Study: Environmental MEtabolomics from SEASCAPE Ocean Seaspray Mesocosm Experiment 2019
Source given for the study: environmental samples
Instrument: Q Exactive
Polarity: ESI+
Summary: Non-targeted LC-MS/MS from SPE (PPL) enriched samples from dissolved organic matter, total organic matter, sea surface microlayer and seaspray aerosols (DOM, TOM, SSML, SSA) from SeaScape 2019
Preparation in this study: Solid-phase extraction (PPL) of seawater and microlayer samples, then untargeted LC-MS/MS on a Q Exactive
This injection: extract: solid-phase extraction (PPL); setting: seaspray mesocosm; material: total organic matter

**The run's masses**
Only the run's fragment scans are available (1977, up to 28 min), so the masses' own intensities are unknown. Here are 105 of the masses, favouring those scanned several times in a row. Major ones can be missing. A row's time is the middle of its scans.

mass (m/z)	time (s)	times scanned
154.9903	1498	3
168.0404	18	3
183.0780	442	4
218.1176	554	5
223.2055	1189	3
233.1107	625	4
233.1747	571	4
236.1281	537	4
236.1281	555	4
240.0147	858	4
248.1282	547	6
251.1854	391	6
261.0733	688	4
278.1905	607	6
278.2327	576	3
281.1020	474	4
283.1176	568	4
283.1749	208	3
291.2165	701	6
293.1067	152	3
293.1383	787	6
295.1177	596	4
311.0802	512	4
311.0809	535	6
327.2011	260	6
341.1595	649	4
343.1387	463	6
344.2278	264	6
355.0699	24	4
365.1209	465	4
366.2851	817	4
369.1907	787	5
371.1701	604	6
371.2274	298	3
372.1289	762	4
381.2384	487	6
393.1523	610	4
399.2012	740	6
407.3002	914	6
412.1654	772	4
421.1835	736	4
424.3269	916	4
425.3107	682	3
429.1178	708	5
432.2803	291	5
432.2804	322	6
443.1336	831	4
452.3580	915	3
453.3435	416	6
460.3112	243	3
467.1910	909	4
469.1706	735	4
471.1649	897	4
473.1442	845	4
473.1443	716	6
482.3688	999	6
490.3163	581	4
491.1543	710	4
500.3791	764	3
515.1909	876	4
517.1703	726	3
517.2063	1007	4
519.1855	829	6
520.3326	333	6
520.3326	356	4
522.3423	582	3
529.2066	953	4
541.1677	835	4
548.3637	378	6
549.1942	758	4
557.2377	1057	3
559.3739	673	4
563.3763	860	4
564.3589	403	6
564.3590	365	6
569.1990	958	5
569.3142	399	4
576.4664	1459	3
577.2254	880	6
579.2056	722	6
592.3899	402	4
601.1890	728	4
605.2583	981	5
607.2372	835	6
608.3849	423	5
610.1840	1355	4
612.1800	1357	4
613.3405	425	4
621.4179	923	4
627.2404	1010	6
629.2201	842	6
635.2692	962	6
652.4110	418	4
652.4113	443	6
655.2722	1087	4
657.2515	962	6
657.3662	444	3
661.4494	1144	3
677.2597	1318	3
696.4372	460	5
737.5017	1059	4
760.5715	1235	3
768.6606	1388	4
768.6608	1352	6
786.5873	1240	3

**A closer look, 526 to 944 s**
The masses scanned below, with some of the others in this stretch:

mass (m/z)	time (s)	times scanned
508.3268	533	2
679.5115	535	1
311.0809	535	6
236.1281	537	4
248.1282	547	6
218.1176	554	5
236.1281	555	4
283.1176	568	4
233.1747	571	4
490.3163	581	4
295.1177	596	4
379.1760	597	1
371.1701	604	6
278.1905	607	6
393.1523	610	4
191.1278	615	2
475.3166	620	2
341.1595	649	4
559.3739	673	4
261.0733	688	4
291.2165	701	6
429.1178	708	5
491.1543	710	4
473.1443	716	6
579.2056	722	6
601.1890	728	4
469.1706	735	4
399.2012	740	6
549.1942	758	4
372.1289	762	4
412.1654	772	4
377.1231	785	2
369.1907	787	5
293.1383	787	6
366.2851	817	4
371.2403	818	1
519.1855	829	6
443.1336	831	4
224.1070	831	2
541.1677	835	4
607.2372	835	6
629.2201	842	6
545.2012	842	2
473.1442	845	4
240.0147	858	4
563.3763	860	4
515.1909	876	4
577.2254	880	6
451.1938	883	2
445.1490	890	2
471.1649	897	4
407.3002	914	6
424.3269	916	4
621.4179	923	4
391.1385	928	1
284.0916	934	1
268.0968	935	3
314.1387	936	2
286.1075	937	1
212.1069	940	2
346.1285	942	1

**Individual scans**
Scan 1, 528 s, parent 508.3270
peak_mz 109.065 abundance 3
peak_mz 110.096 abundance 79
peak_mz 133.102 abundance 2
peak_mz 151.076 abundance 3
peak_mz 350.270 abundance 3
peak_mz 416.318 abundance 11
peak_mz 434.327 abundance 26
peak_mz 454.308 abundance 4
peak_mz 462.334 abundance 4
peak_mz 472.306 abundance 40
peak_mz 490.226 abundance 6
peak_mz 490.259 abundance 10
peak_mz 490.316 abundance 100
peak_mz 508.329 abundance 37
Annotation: C28H46NO7+; most likely C28H45NO7 as [M+H]+. No structure assigned.
Fragment ions:
  508.329 C28H46NO7+ precursor
  490.316 C28H44NO6+
  472.306 C28H42NO5+
  434.327 C26H44NO4+
  110.096 C7H12N+
Ranked candidates for C28H45NO7 [M+H]+:
  Borrelidin J, CC(CC(C)CC(C)C(O)C(C#N)=CC=CCC(O)C1CCCC1C(=O)O)CC(C)C(O)CC(=O)O (0.08)
  CC1CCC2N(C1)CC1C(C(O)C(O)C3(O)C1CC14OCC5(O)C(O)CCC1(C)C5CCC34)C2(C)O (in silico) (0.08)
  none of these (0.84)

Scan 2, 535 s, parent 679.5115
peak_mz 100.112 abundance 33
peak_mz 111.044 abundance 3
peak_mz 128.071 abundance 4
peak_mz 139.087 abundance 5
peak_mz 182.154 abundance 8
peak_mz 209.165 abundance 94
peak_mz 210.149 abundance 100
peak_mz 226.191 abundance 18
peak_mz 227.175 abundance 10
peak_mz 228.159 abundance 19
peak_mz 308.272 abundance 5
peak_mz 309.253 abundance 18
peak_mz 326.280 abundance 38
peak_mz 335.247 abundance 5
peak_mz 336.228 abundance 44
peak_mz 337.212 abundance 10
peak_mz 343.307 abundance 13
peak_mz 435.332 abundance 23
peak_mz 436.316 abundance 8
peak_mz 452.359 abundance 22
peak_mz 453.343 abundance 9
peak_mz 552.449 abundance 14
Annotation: [M+H]+ of C36H66N6O6; a weak lead is O=C1CCCCC(=O)NCCCCCCNC(=O)CCCCC(=O)NCCCCCCNC(=O)CCCCC(=O)NCCCCCCN1 or something close to it. Likely class: Lactams.
Fragment ions:
  552.449 C30H58N5O4+
  453.343 C24H45N4O4+
  452.359 C24H46N5O3+
  436.316 C24H42N3O4+
  435.332 C24H43N4O3+
  343.307 C18H39N4O2+
  337.212 C18H29N2O4+
  336.228 C18H30N3O3+
  326.280 C18H36N3O2+
  309.253 C18H33N2O2+
  228.159 C12H22NO3+
  227.175 C12H23N2O2+
  226.191 C12H24N3O+
  210.149 C12H20NO2+
  209.165 C12H21N2O+
  182.154 C11H20NO+
  139.087 C7H11N2O+
  100.112 C6H14N+
Ranked candidates for C36H66N6O6 [M+H]+:
  O=C1CCCCC(=O)NCCCCCCNC(=O)CCCCC(=O)NCCCCCCNC(=O)CCCCC(=O)NCCCCCCN1 (0.35)
  none of these (0.65)

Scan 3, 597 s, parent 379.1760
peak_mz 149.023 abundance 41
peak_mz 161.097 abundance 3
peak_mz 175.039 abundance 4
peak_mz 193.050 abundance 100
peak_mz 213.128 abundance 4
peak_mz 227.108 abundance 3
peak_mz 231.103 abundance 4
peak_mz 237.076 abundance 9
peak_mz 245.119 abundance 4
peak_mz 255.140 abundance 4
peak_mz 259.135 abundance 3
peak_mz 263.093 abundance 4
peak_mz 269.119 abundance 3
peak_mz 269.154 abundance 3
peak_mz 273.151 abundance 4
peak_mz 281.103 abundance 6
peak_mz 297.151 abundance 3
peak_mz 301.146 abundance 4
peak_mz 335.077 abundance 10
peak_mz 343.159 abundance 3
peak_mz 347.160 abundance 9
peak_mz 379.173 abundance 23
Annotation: Best ion formula, uncertain: C20H27O7+. This scan alone may not settle the call.
Fragment ions:
  379.173 C20H27O7+ precursor
  281.103 C14H17O6+
  237.076 C12H13O5+
  193.050 C10H9O4+
  149.023 C8H5O3+

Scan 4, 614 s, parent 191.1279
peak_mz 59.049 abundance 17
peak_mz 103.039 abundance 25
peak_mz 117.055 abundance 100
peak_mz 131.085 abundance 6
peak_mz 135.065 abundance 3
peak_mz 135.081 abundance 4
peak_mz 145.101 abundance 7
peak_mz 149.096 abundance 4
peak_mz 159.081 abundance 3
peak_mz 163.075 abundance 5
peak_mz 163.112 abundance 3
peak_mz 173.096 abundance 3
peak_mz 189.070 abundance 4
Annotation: C9H19O4+; most likely C9H18O4 as [M+H]+. No structure assigned.
Fragment ions:
  117.055 C5H9O3+
  103.039 C4H7O3+
  59.049 C3H7O+

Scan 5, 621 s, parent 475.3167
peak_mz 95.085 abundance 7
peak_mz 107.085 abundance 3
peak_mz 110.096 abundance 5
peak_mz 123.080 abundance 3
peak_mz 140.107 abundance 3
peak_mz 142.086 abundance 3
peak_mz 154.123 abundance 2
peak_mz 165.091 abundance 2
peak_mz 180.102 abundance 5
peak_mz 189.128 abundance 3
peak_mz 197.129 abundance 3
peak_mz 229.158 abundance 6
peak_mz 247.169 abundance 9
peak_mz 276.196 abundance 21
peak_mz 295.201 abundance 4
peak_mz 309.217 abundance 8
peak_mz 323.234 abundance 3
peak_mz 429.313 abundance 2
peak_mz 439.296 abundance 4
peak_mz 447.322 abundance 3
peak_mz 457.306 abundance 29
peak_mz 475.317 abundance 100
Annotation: Composition C27H43N2O5+; not identified further.
Fragment ions:
  475.317 C27H43N2O5+ precursor
  457.306 C27H41N2O4+
  447.322 C26H43N2O4+
  439.296 C27H39N2O3+
  323.234 C18H31N2O3+
  309.217 C17H29N2O3+
  276.196 C17H26NO2+
  247.169 C16H23O2+
  229.158 C16H21O+
  197.129 C10H17N2O2+
  189.128 C13H17O+
  180.102 C10H14NO2+
  165.091 C10H13O2+
  154.123 C9H16NO+
  142.086 C7H12NO2+
  140.107 C8H14NO+
  123.080 C8H11O+
  110.096 C7H12N+
  107.085 C8H11+
  95.085 C7H11+

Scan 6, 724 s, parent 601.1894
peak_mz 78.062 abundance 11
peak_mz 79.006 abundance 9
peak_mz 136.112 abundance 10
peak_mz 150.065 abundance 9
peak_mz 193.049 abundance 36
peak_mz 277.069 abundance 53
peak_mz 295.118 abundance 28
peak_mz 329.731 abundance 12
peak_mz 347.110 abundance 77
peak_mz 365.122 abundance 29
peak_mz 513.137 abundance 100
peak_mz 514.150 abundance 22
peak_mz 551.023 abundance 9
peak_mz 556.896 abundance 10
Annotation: C28H34NaO13+; most likely C28H34O13 as [M+Na]+. No structure assigned.
Fragment ions:
  513.137 C24H26NaO11+
  365.122 C18H21O8+
  347.110 C16H20NaO7+
  295.118 C15H19O6+
  193.049 C10H9O4+
Ranked candidates for C28H34O13 [M+Na]+:
  O=C(OCCOCCO)c1ccccc1C(=O)OCCOCCOC(=O)c1ccccc1C(=O)OCCOCCO (0.28)
  O=C(OCCOCCO)c1ccc(C(=O)OCCOCCOC(=O)c2ccc(C(=O)OCCOCCO)cc2)cc1 (in silico) (0.13)
  none of these (0.59)

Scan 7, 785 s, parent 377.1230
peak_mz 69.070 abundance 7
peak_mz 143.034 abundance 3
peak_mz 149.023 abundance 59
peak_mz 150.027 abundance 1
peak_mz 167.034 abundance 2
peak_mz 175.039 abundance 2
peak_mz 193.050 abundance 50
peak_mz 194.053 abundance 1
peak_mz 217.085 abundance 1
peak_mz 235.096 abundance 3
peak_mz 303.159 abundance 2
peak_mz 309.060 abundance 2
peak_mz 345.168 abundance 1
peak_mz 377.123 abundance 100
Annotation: Best ion formula, uncertain: C19H21O8+.
Fragment ions:
  377.123 C19H21O8+ precursor
  235.096 C13H15O4+
  193.050 C10H9O4+
  149.023 C8H5O3+
  143.034 C6H7O4+
  69.070 C5H9+

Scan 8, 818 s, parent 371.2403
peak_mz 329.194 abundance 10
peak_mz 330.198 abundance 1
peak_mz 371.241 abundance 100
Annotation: C18H36NaO6+; most likely C18H36O6 as [M+Na]+. No structure assigned.
Fragment ions:
  371.241 C18H36NaO6+ precursor
  329.194 C15H30NaO6+

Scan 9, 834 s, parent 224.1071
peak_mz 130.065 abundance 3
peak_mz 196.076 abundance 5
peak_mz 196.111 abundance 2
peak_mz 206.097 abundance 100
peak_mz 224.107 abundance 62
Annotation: Composition C15H14NO+; not identified further.
Fragment ions:
  224.107 C15H14NO+ precursor
  206.097 C15H12N+
  196.076 C13H10NO+

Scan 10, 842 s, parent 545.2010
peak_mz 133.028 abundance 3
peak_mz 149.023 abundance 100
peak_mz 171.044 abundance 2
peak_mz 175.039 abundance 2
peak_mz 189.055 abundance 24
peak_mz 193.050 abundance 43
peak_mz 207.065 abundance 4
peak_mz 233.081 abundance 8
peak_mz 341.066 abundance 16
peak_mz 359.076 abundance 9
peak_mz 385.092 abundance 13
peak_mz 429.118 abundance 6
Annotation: Composition C28H33O11+; not identified further.
Fragment ions:
  429.118 C22H21O9+
  385.092 C20H17O8+
  359.076 C18H15O8+
  341.066 C18H13O7+
  233.081 C13H13O4+
  207.065 C11H11O4+
  193.050 C10H9O4+
  189.055 C11H9O3+
  149.023 C8H5O3+

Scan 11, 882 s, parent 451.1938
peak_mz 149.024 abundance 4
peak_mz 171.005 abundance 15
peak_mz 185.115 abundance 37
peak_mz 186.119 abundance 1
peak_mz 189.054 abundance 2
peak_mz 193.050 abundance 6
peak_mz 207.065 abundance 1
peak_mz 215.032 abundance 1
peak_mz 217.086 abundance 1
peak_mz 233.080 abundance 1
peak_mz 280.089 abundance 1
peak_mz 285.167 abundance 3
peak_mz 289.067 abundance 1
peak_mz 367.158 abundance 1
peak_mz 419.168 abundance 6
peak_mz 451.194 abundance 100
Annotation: C21H32NaO9+; most likely C21H32O9 as [M+Na]+. No structure assigned. Likely class: Benzene and substituted derivatives.
Fragment ions:
  451.194 C21H32NaO9+ precursor
  419.168 C20H28NaO8+
  285.167 C13H26NaO5+
  193.050 C10H9O4+
  189.054 C11H9O3+
  185.115 C8H18NaO3+
  149.024 C8H5O3+

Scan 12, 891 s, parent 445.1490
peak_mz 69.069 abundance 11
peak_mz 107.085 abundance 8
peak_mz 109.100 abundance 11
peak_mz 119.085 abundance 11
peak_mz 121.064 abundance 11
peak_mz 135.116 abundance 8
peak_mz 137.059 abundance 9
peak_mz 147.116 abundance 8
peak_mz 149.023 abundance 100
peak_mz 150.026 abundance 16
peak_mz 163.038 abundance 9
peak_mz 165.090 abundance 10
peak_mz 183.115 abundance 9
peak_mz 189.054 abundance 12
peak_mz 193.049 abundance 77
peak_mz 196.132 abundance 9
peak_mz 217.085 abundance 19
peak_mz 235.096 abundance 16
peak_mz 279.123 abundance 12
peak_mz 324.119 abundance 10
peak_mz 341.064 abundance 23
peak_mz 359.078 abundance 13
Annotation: C23H25O9+; most likely C23H24O9 as [M+H]+. No structure assigned.
Fragment ions:
  279.123 C15H19O5+
  235.096 C13H15O4+
  217.085 C13H13O3+
  193.049 C10H9O4+
  189.054 C11H9O3+
  149.023 C8H5O3+
  147.116 C11H15+
  137.059 C8H9O2+
  135.116 C10H15+
  121.064 C8H9O+
  119.085 C9H11+
  109.100 C8H13+
  107.085 C8H11+
  69.069 C5H9+

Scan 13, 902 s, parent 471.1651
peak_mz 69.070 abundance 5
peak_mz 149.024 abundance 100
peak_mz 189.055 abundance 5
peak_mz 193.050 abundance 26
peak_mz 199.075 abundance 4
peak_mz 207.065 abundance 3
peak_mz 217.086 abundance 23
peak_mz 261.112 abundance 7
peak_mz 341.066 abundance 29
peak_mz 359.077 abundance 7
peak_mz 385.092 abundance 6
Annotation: Best ion formula, uncertain: C25H27O9+. Another ion of the same compound would help confirm this.
Fragment ions:
  385.092 C20H17O8+
  359.077 C18H15O8+
  341.066 C18H13O7+
  261.112 C15H17O4+
  217.086 C13H13O3+
  193.050 C10H9O4+
  189.055 C11H9O3+
  149.024 C8H5O3+
  69.070 C5H9+

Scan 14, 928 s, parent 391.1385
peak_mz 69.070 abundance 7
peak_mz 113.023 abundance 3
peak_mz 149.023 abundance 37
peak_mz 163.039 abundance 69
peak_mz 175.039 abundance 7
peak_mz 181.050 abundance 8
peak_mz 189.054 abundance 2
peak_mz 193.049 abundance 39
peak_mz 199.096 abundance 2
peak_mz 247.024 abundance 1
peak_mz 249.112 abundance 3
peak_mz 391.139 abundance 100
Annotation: Composition C20H23O8+; not identified further.
Fragment ions:
  391.139 C20H23O8+ precursor
  249.112 C14H17O4+
  193.049 C10H9O4+
  181.050 C9H9O4+
  175.039 C10H7O3+
  163.039 C9H7O3+
  149.023 C8H5O3+
  113.023 C5H5O3+
  69.070 C5H9+

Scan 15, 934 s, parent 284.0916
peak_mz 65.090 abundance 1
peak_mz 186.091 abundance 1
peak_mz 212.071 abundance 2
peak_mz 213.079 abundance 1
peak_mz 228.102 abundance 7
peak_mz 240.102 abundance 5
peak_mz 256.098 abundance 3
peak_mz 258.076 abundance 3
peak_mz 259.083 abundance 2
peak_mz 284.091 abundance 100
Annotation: Composition C16H14NO4+; not identified further.
Fragment ions:
  284.091 C16H14NO4+ precursor
  259.083 C14H13NO4+•
  258.076 C14H12NO4+
  240.102 C15H14NO2+
  228.102 C14H14NO2+
  213.079 C13H11NO2+•
  212.071 C13H10NO2+
  186.091 C12H12NO+

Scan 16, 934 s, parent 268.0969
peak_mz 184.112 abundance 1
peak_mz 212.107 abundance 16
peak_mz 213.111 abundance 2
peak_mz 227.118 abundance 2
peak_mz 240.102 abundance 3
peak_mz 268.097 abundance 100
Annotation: Composition C16H14NO3+; not identified further. Likely class: Coumarins and derivatives.
Fragment ions:
  268.097 C16H14NO3+ precursor
  240.102 C15H14NO2+
  212.107 C14H14NO+
  184.112 C13H14N+

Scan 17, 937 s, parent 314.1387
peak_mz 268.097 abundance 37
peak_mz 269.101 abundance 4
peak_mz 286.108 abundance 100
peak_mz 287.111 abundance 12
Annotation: Likely Coumarin 314, CCOC(=O)c1cc2cc3c4c(c2oc1=O)CCCN4CCC3 (C18H19NO4, [M+H]+). Likely class: Coumarins and derivatives.
Fragment ions:
  286.108 C16H16NO4+
  268.097 C16H14NO3+
Ranked candidates for C18H19NO4 [M+H]+:
  Coumarin 314, CCOC(=O)c1cc2cc3c4c(c2oc1=O)CCCN4CCC3 (0.86)
  none of these (0.14)

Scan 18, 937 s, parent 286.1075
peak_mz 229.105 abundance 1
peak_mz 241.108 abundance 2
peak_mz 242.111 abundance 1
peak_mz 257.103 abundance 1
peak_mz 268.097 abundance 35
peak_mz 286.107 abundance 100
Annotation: Composition C16H16NO4+; not identified further. Likely class: Coumarins and derivatives.
Fragment ions:
  286.107 C16H16NO4+ precursor
  268.097 C16H14NO3+

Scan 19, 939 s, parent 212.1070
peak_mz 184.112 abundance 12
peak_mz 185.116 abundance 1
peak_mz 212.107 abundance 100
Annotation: C14H14NO+; most likely C14H13NO as [M+H]+. No structure assigned.
Fragment ions:
  212.107 C14H14NO+ precursor
  184.112 C13H14N+

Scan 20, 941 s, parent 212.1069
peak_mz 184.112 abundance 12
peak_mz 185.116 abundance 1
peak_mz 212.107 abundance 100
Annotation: C14H14NO+; most likely C14H13NO as [M+H]+. No structure assigned.
Fragment ions:
  212.107 C14H14NO+ precursor
  184.112 C13H14N+

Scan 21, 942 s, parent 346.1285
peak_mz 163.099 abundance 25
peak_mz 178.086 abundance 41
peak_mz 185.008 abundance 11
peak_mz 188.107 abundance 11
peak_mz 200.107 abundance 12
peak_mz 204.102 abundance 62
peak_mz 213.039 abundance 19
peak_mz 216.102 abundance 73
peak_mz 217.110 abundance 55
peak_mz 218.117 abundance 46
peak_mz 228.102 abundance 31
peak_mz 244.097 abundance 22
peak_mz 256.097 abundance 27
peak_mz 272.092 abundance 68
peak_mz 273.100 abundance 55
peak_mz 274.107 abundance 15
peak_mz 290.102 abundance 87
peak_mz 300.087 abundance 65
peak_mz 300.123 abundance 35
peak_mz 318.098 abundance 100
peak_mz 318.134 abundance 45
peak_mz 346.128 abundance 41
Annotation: Composition C18H20NO6+; not identified further.
Fragment ions:
  346.128 C18H20NO6+ precursor
  318.134 C17H20NO5+
  318.098 C16H16NO6+
  300.123 C17H18NO4+
  300.087 C16H14NO5+
  290.102 C15H16NO5+
  274.107 C15H16NO4+
  273.100 C15H15NO4+•
  272.092 C15H14NO4+
  256.097 C15H14NO3+
  244.097 C14H14NO3+
  228.102 C14H14NO2+
  218.117 C13H16NO2+
  217.110 C13H15NO2+•
  216.102 C13H14NO2+
  213.039 C9H9O6+
  204.102 C12H14NO2+
  200.107 C13H14NO+
  188.107 C12H14NO+
  185.008 C7H5O6+
  178.086 C10H12NO2+
  163.099 C10H13NO+•

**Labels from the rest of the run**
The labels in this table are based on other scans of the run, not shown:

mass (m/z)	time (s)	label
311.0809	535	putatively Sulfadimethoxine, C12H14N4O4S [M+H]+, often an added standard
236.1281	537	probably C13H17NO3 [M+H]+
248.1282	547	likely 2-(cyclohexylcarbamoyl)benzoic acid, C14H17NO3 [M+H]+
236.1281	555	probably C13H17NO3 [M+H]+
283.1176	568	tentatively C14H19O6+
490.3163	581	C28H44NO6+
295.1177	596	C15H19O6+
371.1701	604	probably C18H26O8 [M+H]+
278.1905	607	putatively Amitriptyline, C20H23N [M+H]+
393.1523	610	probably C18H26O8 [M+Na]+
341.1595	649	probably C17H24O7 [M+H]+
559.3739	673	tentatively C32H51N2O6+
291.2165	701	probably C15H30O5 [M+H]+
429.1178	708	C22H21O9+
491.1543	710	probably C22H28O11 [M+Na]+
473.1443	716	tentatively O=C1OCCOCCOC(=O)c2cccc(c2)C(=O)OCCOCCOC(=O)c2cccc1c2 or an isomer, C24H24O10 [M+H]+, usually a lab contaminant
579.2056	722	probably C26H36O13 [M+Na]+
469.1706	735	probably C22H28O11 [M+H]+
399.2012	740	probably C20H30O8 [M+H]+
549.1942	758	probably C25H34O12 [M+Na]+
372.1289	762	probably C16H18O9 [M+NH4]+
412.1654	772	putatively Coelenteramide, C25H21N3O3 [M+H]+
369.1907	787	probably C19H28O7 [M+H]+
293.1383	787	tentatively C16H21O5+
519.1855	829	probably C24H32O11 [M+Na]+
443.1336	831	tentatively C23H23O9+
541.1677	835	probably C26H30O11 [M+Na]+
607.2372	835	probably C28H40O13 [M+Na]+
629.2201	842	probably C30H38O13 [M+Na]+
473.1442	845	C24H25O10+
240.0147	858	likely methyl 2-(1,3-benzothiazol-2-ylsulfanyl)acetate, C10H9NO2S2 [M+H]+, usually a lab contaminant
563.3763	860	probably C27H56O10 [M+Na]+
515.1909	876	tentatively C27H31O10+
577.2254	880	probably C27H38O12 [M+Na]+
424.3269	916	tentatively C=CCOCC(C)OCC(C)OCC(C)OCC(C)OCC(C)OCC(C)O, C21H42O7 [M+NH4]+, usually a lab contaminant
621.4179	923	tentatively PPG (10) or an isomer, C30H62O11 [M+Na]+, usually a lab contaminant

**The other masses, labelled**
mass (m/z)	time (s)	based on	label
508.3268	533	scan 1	probably C28H45NO7 [M+H]+
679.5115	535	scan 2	tentatively O=C1CCCCC(=O)NCCCCCCNC(=O)CCCCC(=O)NCCCCCCNC(=O)CCCCC(=O)NCCCCCCN1 or an isomer, C36H66N6O6 [M+H]+, usually a lab contaminant
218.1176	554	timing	probably [M+H-H2O]+ of the molecule that gives 236.1281 (C13H17NO3)
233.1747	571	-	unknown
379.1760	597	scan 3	tentatively C20H27O7+
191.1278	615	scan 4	probably C9H18O4 [M+H]+
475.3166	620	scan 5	C27H43N2O5+
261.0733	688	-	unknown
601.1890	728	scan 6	probably C28H34O13 [M+Na]+
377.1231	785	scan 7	tentatively C19H21O8+
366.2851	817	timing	probably [M+NH4]+ of the molecule that gives 371.2403 (C18H36O6)
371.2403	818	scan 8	probably C18H36O6 [M+Na]+
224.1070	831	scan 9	C15H14NO+
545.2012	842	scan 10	C28H33O11+
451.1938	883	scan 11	probably C21H32O9 [M+Na]+
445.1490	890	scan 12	probably C23H24O9 [M+H]+
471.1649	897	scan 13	tentatively C25H27O9+
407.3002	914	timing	probably [M+H]+ of the molecule that gives 424.3269 (tentatively C=CCOCC(C)OCC(C)OCC(C)OCC(C)OCC(C)OCC(C)O), usually a lab contaminant
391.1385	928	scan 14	C20H23O8+
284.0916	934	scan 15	C16H14NO4+
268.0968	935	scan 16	C16H14NO3+
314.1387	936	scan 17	likely Coumarin 314, C18H19NO4 [M+H]+, usually a lab contaminant
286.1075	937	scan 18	C16H16NO4+
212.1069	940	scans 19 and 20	probably C14H13NO [M+H]+
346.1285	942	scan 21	C18H20NO6+

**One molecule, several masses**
- At 555 s, 2 masses probably come from one molecule, C13H17NO3: 236.1281 [M+H]+ and 218.1176 [M+H-H2O]+.
- At 818 s, 2 masses probably come from one molecule, C18H36O6: 371.2403 [M+Na]+ and 366.2851 [M+NH4]+.
- At 916 s, 2 masses probably come from one molecule, tentatively C=CCOCC(C)OCC(C)OCC(C)OCC(C)OCC(C)OCC(C)O (C21H42O7), usually a lab contaminant: 424.3269 [M+NH4]+ and 407.3002 [M+H]+.